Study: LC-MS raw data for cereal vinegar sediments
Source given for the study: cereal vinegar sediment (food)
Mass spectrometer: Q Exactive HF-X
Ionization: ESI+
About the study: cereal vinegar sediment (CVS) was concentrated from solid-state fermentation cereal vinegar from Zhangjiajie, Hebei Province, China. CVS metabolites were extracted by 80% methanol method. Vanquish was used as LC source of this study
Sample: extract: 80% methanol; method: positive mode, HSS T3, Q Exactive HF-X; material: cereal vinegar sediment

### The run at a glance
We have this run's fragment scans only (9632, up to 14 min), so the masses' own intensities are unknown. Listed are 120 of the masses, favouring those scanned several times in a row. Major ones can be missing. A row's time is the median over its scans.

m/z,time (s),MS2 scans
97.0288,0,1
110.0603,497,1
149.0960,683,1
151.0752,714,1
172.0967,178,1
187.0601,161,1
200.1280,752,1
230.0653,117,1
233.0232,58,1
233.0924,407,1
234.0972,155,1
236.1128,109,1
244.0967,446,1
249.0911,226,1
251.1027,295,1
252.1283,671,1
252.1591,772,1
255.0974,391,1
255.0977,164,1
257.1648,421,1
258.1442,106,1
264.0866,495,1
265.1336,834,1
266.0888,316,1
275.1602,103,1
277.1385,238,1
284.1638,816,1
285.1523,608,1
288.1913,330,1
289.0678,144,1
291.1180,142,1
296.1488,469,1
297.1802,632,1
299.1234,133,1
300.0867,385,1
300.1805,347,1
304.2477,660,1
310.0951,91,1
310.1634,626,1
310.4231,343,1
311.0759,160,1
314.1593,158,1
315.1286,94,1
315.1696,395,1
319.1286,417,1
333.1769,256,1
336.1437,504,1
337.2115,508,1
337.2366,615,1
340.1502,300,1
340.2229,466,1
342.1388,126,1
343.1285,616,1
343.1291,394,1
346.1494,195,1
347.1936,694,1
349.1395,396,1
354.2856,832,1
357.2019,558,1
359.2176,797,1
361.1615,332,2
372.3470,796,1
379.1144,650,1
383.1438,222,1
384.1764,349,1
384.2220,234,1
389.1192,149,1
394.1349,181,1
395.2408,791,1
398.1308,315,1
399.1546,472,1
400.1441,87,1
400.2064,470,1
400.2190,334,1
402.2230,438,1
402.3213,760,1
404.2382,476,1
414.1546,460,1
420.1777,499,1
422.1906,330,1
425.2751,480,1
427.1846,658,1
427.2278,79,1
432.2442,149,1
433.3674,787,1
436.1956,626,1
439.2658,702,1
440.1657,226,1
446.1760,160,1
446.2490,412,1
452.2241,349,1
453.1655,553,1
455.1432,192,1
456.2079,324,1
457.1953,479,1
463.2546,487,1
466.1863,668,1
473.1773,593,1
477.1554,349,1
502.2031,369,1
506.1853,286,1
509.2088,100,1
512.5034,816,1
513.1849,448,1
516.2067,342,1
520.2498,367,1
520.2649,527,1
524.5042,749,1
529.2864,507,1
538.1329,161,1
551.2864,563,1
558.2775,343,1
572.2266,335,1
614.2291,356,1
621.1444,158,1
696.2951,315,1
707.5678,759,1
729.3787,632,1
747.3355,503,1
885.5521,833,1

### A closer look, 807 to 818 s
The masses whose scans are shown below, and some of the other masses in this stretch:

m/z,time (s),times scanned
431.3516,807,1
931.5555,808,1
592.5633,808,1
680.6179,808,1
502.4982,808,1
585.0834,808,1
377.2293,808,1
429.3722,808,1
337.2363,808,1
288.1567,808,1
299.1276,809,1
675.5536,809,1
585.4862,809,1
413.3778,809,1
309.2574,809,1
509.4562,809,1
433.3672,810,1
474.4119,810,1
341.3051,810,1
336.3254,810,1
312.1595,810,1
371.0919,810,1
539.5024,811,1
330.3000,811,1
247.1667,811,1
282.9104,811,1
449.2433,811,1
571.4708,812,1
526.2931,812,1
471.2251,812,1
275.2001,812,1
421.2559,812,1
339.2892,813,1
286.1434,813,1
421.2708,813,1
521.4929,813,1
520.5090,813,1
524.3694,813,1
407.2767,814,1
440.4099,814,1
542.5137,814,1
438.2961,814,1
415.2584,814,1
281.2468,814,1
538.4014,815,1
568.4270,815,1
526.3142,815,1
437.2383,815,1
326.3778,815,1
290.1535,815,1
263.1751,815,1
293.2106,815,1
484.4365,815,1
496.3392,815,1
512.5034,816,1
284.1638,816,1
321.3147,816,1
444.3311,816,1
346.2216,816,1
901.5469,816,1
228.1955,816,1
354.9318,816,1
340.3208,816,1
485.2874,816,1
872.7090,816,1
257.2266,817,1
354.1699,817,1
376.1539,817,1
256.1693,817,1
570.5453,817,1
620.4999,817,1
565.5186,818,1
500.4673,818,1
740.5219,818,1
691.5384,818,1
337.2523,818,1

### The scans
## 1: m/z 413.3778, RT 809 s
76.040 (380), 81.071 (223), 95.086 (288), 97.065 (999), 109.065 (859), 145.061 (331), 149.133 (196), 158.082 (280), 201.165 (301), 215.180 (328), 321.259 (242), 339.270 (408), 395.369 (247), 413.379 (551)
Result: Composition C29H49O+; not identified further. Likely class: Steroids and steroid derivatives.
Fragment ions: 413.379 C29H49O+ (precursor); 395.369 C29H47+ (loss of H2O); 215.180 C16H23+; 201.165 C15H21+; 149.133 C11H17+; 109.065 C7H9O+; 97.065 C6H9O+; 95.086 C7H11+; 81.071 C6H9+
Ranked candidates for C29H48O [M+H]+: CCC1CC2=CC(=O)CCC2(C)C2CCC3(C)C(C(C)CCCC(C)C)CCC3C12: 0.09; CC(C)CCCC(C)C1CCC2C3C(CCC12C)C1(C)CCC(=O)C=C1CC3(C)C: 0.05; none of these: 0.86

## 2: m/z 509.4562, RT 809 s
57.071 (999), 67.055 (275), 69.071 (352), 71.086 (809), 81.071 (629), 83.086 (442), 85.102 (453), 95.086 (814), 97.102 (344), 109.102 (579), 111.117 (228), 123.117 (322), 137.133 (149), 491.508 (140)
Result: Ion formula probably C32H61O4+.
Fragment ions: 137.133 C10H17+; 123.117 C9H15+; 111.117 C8H15+; 109.102 C8H13+; 97.102 C7H13+; 95.086 C7H11+; 85.102 C6H13+; 83.086 C6H11+; 81.071 C6H9+; 71.086 C5H11+; 69.071 C5H9+; 67.055 C5H7+; 57.071 C4H9+

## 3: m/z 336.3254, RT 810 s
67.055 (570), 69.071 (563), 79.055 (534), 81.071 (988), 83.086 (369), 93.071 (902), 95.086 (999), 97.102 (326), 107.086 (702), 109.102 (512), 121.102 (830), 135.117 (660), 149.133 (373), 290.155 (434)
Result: Composition C22H42NO+; not identified further.
Fragment ions: 149.133 C11H17+; 135.117 C10H15+; 121.102 C9H13+; 109.102 C8H13+; 107.086 C8H11+; 97.102 C7H13+; 95.086 C7H11+; 93.071 C7H9+; 83.086 C6H11+; 81.071 C6H9+; 79.055 C6H7+; 69.071 C5H9+; 67.055 C5H7+

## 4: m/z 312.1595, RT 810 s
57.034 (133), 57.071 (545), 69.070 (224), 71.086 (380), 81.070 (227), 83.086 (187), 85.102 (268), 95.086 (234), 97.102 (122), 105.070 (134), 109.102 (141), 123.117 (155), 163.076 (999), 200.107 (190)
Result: Ion formula probably C19H22NO3+.
Fragment ions: 200.107 C13H14NO+; 163.076 C10H11O2+; 123.117 C9H15+; 109.102 C8H13+; 105.070 C8H9+; 97.102 C7H13+; 95.086 C7H11+; 85.102 C6H13+; 83.086 C6H11+; 81.070 C6H9+; 71.086 C5H11+; 69.070 C5H9+; 57.071 C4H9+; 57.034 C3H5O+

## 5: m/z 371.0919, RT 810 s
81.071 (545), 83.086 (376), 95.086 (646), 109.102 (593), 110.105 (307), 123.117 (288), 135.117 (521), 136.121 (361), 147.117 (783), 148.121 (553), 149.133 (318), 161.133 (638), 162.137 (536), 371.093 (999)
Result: Small ions: 161.133 C12H17+, 149.133 C11H17+, 147.117 C11H15+, 135.117 C10H15+, 123.117 C9H15+, 109.102 C8H13+, 95.086 C7H11+, 83.086 C6H11+, 81.071 C6H9+. Ranked ion formulas (unconfirmed): C17H21Cl2N2O3+ 0.26. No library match.

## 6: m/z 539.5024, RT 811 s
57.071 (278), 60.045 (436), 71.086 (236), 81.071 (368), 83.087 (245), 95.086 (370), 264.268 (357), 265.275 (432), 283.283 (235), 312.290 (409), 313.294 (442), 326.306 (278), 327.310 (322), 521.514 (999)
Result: Ion formula probably C34H67O4+. Another ion of the same compound would help confirm this.

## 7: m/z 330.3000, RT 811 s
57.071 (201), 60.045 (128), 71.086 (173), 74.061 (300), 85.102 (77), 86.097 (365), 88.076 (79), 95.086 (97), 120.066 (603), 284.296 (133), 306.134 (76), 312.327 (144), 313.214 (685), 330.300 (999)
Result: Composition C19H40NO3+; not identified further.
Fragment ions: 330.300 C19H40NO3+ (precursor); 284.296 C18H38NO+ (loss of CH2O2); 120.066 C4H10NO3+; 95.086 C7H11+; 88.076 C4H10NO+; 86.097 C5H12N+; 85.102 C6H13+; 74.061 C3H8NO+; 71.086 C5H11+; 60.045 C2H6NO+; 57.071 C4H9+

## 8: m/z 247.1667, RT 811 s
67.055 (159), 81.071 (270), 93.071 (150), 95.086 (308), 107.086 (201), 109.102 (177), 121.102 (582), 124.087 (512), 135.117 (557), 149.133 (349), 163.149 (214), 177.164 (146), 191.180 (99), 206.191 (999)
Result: Ion formula probably C12H19N6+. This spectrum alone may not be enough to confirm it.
Fragment ions: 124.087 C6H10N3+; 109.102 C8H13+; 107.086 C8H11+; 95.086 C7H11+; 93.071 C7H9+; 81.071 C6H9+; 67.055 C5H7+

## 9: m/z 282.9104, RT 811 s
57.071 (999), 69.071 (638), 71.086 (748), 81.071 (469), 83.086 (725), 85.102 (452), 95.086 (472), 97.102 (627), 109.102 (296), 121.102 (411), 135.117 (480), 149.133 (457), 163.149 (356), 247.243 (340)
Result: Small ions: 81.071 C6H9+, 71.086 C5H11+, 69.071 C5H9+. Formula: undetermined. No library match.

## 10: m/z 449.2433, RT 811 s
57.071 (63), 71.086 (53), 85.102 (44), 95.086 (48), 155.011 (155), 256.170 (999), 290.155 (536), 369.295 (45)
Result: Small ions: 71.086 C5H11+, 57.071 C4H9+. Formula: undetermined. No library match.

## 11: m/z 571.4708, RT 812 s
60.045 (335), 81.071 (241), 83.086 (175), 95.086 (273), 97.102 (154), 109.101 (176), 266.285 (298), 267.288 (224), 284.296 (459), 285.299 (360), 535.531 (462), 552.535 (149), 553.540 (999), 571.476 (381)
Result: Small ions: 109.101 C8H13+, 97.102 C7H13+, 95.086 C7H11+, 83.086 C6H11+, 81.071 C6H9+. Formula: undetermined. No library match.

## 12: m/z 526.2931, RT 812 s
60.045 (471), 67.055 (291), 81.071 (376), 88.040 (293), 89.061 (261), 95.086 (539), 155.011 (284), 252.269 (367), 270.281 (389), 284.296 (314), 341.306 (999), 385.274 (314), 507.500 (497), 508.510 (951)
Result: Level 4: C27H45NO7P+.
Fragment ions: 385.274 C25H37O3+; 341.306 C21H41O3+; 284.296 C18H38NO+; 270.281 C17H36NO+; 252.269 C17H34N+; 155.011 C3H8O5P+; 95.086 C7H11+; 88.040 C3H6NO2+; 81.071 C6H9+; 67.055 C5H7+; 60.045 C2H6NO+

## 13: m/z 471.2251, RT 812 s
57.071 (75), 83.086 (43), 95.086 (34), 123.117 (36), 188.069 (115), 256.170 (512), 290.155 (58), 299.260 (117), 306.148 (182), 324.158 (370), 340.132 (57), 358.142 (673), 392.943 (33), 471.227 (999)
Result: Small ions: 95.086 C7H11+, 83.086 C6H11+, 57.071 C4H9+. Formula: undetermined. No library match.

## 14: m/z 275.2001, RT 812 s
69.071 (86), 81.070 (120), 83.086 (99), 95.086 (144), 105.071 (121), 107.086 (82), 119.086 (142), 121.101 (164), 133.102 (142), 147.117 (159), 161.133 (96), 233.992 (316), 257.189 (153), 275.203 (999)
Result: Composition C18H27O2+; not identified further.
Fragment ions: 275.203 C18H27O2+ (precursor); 161.133 C12H17+; 147.117 C11H15+; 133.102 C10H13+; 121.101 C9H13+; 119.086 C9H11+; 107.086 C8H11+; 105.071 C8H9+; 95.086 C7H11+; 83.086 C6H11+; 81.070 C6H9+; 69.071 C5H9+

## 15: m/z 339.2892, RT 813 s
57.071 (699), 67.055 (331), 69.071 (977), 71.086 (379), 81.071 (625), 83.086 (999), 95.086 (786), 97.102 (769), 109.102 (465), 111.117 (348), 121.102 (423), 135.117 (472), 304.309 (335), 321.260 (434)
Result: C21H39O3+; most likely C21H40O4 as [M+H-H2O]+. No structure assigned. Likely class: Glycerolipids.
Fragment ions: 135.117 C10H15+; 121.102 C9H13+; 111.117 C8H15+; 109.102 C8H13+; 97.102 C7H13+; 95.086 C7H11+; 83.086 C6H11+; 81.071 C6H9+; 71.086 C5H11+; 69.071 C5H9+; 67.055 C5H7+; 57.071 C4H9+

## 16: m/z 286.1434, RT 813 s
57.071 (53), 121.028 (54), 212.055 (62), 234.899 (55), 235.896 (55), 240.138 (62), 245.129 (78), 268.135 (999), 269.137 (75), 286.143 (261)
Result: Composition C17H20NO3+; not identified further.
Fragment ions: 286.143 C17H20NO3+ (precursor); 268.135 C17H18NO2+ (loss of H2O); 121.028 C7H5O2+; 57.071 C4H9+

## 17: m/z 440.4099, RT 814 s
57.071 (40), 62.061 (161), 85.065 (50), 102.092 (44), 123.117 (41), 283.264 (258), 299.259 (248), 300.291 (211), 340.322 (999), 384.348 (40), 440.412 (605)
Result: C27H54NO3+; most likely C27H53NO3 as [M+H]+. No structure assigned. Likely class: Fatty Acyls.
Fragment ions: 440.412 C27H54NO3+ (precursor); 384.348 C23H46NO3+ (loss of C4H8); 340.322 C21H42NO2+; 300.291 C18H38NO2+; 299.259 C18H35O3+; 283.264 C18H35O2+; 123.117 C9H15+; 102.092 C5H12NO+; 85.065 C5H9O+; 62.061 C2H8NO+; 57.071 C4H9+
Ranked candidates for C27H53NO3 [M+H]+: CCCCCCCCCCCCCCCC(=O)OCCN1C(C)(C)CC(O)CC1(C)C (in silico): 0.20; none of these: 0.80

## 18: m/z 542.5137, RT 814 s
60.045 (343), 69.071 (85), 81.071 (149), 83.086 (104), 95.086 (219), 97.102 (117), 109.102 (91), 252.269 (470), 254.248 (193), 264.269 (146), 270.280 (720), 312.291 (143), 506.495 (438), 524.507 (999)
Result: C33H68NO4+; most likely C33H67NO4 as [M+H]+. No structure assigned. Likely class: Sphingolipids.
Fragment ions: 524.507 C33H66NO3+ (loss of H2O); 506.495 C33H64NO2+ (loss of 2 H2O); 312.291 C19H38NO2+; 270.280 C17H36NO+; 264.269 C18H34N+; 254.248 C16H32NO+; 252.269 C17H34N+; 109.102 C8H13+; 97.102 C7H13+; 95.086 C7H11+; 83.086 C6H11+; 81.071 C6H9+; 69.071 C5H9+; 60.045 C2H6NO+

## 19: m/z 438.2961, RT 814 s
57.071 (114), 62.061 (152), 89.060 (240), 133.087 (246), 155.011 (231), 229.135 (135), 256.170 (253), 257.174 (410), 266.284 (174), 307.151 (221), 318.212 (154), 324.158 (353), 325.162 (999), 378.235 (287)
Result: Small ions: 133.087 C6H13O3+, 89.060 C4H9O2+, 57.071 C4H9+. Formula: undetermined. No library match.

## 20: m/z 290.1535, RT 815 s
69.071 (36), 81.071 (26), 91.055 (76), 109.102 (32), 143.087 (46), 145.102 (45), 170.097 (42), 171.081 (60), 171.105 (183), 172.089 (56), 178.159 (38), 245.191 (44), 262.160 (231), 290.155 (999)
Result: Formula only (level 4): ion C20H20NO+; adduct uncertain.
Fragment ions: 290.155 C20H20NO+ (precursor); 262.160 C19H20N+ (loss of CO); 172.089 C12H12O+•; 171.105 C12H13N+•; 171.081 C12H11O+; 170.097 C12H12N+; 145.102 C11H13+; 143.087 C11H11+; 109.102 C8H13+; 91.055 C7H7+; 81.071 C6H9+; 69.071 C5H9+

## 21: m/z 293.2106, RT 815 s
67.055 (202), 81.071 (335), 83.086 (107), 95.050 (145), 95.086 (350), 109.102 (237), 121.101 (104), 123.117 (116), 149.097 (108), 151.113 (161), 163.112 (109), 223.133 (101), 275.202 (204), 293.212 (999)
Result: Composition C18H29O3+; not identified further. May be an in-source fragment.
Fragment ions: 293.212 C18H29O3+ (precursor); 275.202 C18H27O2+ (loss of H2O); 223.133 C13H19O3+ (loss of C5H10); 163.112 C11H15O+; 151.113 C10H15O+; 149.097 C10H13O+; 123.117 C9H15+; 121.101 C9H13+; 109.102 C8H13+; 95.086 C7H11+; 95.050 C6H7O+; 83.086 C6H11+; 81.071 C6H9+; 67.055 C5H7+

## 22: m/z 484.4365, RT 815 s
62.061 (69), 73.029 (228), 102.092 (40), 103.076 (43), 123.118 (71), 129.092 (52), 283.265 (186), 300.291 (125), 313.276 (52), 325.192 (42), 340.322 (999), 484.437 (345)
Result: Composition C29H58NO4+; not identified further.
Fragment ions: 484.437 C29H58NO4+ (precursor); 340.322 C21H42NO2+; 313.276 C19H37O3+; 300.291 C18H38NO2+; 283.265 C18H35O2+; 129.092 C7H13O2+; 123.118 C9H15+; 103.076 C5H11O2+; 102.092 C5H12NO+; 73.029 C3H5O2+; 62.061 C2H8NO+

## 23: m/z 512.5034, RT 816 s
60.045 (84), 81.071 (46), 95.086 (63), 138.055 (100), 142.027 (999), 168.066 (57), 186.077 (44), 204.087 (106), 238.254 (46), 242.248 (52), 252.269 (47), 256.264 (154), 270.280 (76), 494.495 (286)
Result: Composition C32H66NO3+; not identified further. Some main peaks are unassigned, so the spectrum may be mixed.

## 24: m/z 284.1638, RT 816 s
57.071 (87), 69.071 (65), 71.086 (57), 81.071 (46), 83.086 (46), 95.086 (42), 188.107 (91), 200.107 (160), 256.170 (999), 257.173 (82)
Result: Composition C18H22NO2+; not identified further.
Fragment ions: 256.170 C17H22NO+ (loss of CO); 200.107 C13H14NO+ (loss of C5H8O); 188.107 C12H14NO+ (loss of C6H8O); 95.086 C7H11+; 83.086 C6H11+; 81.071 C6H9+; 71.086 C5H11+; 69.071 C5H9+; 57.071 C4H9+

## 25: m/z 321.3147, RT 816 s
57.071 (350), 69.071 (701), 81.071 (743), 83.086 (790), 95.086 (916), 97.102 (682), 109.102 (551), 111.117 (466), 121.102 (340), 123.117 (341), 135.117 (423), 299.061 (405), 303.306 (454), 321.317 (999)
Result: Precursor loses H2O to 303.306. Small ions: 135.117 C10H15+, 123.117 C9H15+, 121.102 C9H13+, 111.117 C8H15+, 109.102 C8H13+, 97.102 C7H13+, 95.086 C7H11+, 83.086 C6H11+, 81.071 C6H9+. Formula: undetermined. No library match.

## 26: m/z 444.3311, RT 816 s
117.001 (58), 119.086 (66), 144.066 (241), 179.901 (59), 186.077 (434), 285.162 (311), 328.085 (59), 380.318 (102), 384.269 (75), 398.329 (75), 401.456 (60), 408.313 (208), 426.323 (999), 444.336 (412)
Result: Composition C24H46NO6+; not identified further.
Fragment ions: 444.336 C24H46NO6+ (precursor); 426.323 C24H44NO5+ (loss of H2O); 408.313 C24H42NO4+ (loss of 2 H2O); 398.329 C23H44NO4+ (loss of CH2O2); 380.318 C23H42NO3+ (loss of CH2O2 + H2O); 186.077 C8H12NO4+; 144.066 C6H10NO3+; 119.086 C9H11+

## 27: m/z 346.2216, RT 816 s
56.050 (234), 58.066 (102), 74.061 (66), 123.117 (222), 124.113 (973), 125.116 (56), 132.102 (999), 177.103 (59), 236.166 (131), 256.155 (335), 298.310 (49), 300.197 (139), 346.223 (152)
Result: Ranked ion formulas (unconfirmed): C17H32NO6+ 0.70. Assuming C17H32NO6+: fragments: 256.155 C13H22NO4+, 236.166 C14H22NO2+, 132.102 C6H14NO2+, 124.113 C8H14N+, 123.117 C9H15+, 74.061 C3H8NO+, 58.066 C3H8N+, 56.050 C3H6N+. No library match.

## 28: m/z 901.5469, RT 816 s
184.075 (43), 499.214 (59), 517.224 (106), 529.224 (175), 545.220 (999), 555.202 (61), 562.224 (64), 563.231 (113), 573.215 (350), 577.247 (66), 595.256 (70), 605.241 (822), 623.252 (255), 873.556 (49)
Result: C55H73N4O7+; most likely C55H72N4O7 as [M+H]+. No structure assigned. Likely class: Tetrapyrroles and derivatives.
Fragment ions: 873.556 C54H73N4O6+ (loss of CO); 623.252 C35H35N4O7+; 605.241 C35H33N4O6+; 595.256 C34H35N4O6+; 577.247 C34H33N4O5+; 573.215 C34H29N4O5+; 563.231 C33H31N4O5+; 545.220 C33H29N4O4+; 529.224 C32H33O7+

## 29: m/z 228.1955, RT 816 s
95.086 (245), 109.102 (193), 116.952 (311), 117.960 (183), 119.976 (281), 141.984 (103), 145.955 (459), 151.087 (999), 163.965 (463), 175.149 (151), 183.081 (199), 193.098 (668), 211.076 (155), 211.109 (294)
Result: Ion formula probably C13H26NO2+. Some main peaks are unassigned, so the spectrum may be mixed.

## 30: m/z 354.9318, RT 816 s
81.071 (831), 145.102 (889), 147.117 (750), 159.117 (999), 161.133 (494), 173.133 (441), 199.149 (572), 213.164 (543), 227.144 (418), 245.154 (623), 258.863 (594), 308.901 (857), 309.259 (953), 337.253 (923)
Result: Small ions: 147.117 C11H15+, 145.102 C11H13+, 81.071 C6H9+. Formula: undetermined. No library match.

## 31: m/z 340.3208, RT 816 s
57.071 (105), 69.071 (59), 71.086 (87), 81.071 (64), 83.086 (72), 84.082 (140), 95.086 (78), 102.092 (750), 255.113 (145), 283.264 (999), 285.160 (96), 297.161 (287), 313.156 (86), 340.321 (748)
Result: Composition C21H42NO2+; not identified further.
Fragment ions: 340.321 C21H42NO2+ (precursor); 283.264 C18H35O2+ (loss of C3H7N); 102.092 C5H12NO+; 95.086 C7H11+; 84.082 C5H10N+; 83.086 C6H11+; 81.071 C6H9+; 71.086 C5H11+; 69.071 C5H9+; 57.071 C4H9+
Ranked candidates for C21H43NO3 [M+H-H2O]+: N-(2-hydroxyethyl)-N-(2-hydroxypropyl)hexadecanamide, CCCCCCCCCCCCCCCC(=O)N(CCO)CC(C)O: 0.34; none of these: 0.66

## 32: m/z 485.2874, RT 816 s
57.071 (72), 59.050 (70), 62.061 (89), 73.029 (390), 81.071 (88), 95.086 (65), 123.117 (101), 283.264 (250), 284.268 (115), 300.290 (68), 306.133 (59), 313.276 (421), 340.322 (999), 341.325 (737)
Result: Small ions: 95.086 C7H11+, 81.071 C6H9+, 73.029 C3H5O2+. Formula: undetermined. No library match.

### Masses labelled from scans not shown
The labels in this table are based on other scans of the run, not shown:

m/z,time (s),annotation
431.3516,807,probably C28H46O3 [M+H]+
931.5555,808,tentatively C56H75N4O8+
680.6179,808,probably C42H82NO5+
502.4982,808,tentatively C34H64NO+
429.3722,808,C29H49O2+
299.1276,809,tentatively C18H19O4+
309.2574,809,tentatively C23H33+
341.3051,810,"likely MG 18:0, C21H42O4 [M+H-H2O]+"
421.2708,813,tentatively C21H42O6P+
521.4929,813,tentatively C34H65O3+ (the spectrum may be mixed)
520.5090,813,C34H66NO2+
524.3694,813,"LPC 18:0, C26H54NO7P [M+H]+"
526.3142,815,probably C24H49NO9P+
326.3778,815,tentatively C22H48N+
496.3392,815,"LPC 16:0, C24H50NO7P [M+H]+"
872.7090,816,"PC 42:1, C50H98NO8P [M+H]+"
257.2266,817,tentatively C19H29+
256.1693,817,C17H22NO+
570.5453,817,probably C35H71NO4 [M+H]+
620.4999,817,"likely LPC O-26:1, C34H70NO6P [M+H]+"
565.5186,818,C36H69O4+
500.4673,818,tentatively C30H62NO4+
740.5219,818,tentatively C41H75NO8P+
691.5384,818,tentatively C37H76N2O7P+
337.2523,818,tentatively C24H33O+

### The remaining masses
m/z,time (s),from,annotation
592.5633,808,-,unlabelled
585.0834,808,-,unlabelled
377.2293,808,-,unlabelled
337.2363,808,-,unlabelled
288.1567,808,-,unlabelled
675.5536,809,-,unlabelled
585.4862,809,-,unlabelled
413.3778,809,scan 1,C29H49O+
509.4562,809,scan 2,tentatively C32H61O4+
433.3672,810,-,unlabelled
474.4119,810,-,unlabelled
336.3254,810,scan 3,C22H42NO+
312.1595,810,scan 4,tentatively C19H22NO3+
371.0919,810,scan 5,unlabelled
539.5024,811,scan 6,tentatively C34H67O4+
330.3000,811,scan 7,C19H40NO3+
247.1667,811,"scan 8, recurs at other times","tentatively C12H19N6+ (perhaps background, or a peak's tail)"
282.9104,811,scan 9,unlabelled
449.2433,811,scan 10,unlabelled
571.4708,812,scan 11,unlabelled
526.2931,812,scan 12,C27H45NO7P+
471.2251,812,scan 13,unlabelled
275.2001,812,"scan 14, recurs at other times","C18H27O2+ (perhaps background, or a peak's tail)"
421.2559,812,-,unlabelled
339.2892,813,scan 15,probably C21H40O4 [M+H-H2O]+
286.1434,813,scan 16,C17H20NO3+
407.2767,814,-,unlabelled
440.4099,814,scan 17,probably C27H53NO3 [M+H]+
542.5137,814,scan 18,probably C33H67NO4 [M+H]+
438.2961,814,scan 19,unlabelled
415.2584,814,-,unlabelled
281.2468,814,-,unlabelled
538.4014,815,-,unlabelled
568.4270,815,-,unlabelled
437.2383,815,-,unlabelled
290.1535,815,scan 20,C20H20NO+
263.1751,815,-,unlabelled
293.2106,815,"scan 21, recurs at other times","C18H29O3+ (perhaps background, or a peak's tail)"
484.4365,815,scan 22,C29H58NO4+
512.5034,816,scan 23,probably C32H66NO3+ (the spectrum may be mixed)
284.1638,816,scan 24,C18H22NO2+
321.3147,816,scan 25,unlabelled
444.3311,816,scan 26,C24H46NO6+
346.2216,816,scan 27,unlabelled
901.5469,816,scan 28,probably C55H72N4O7 [M+H]+
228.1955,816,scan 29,tentatively C13H26NO2+ (the spectrum may be mixed)
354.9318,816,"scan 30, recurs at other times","unlabelled (perhaps background, or a peak's tail)"
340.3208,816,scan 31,C21H42NO2+
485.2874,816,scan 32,unlabelled
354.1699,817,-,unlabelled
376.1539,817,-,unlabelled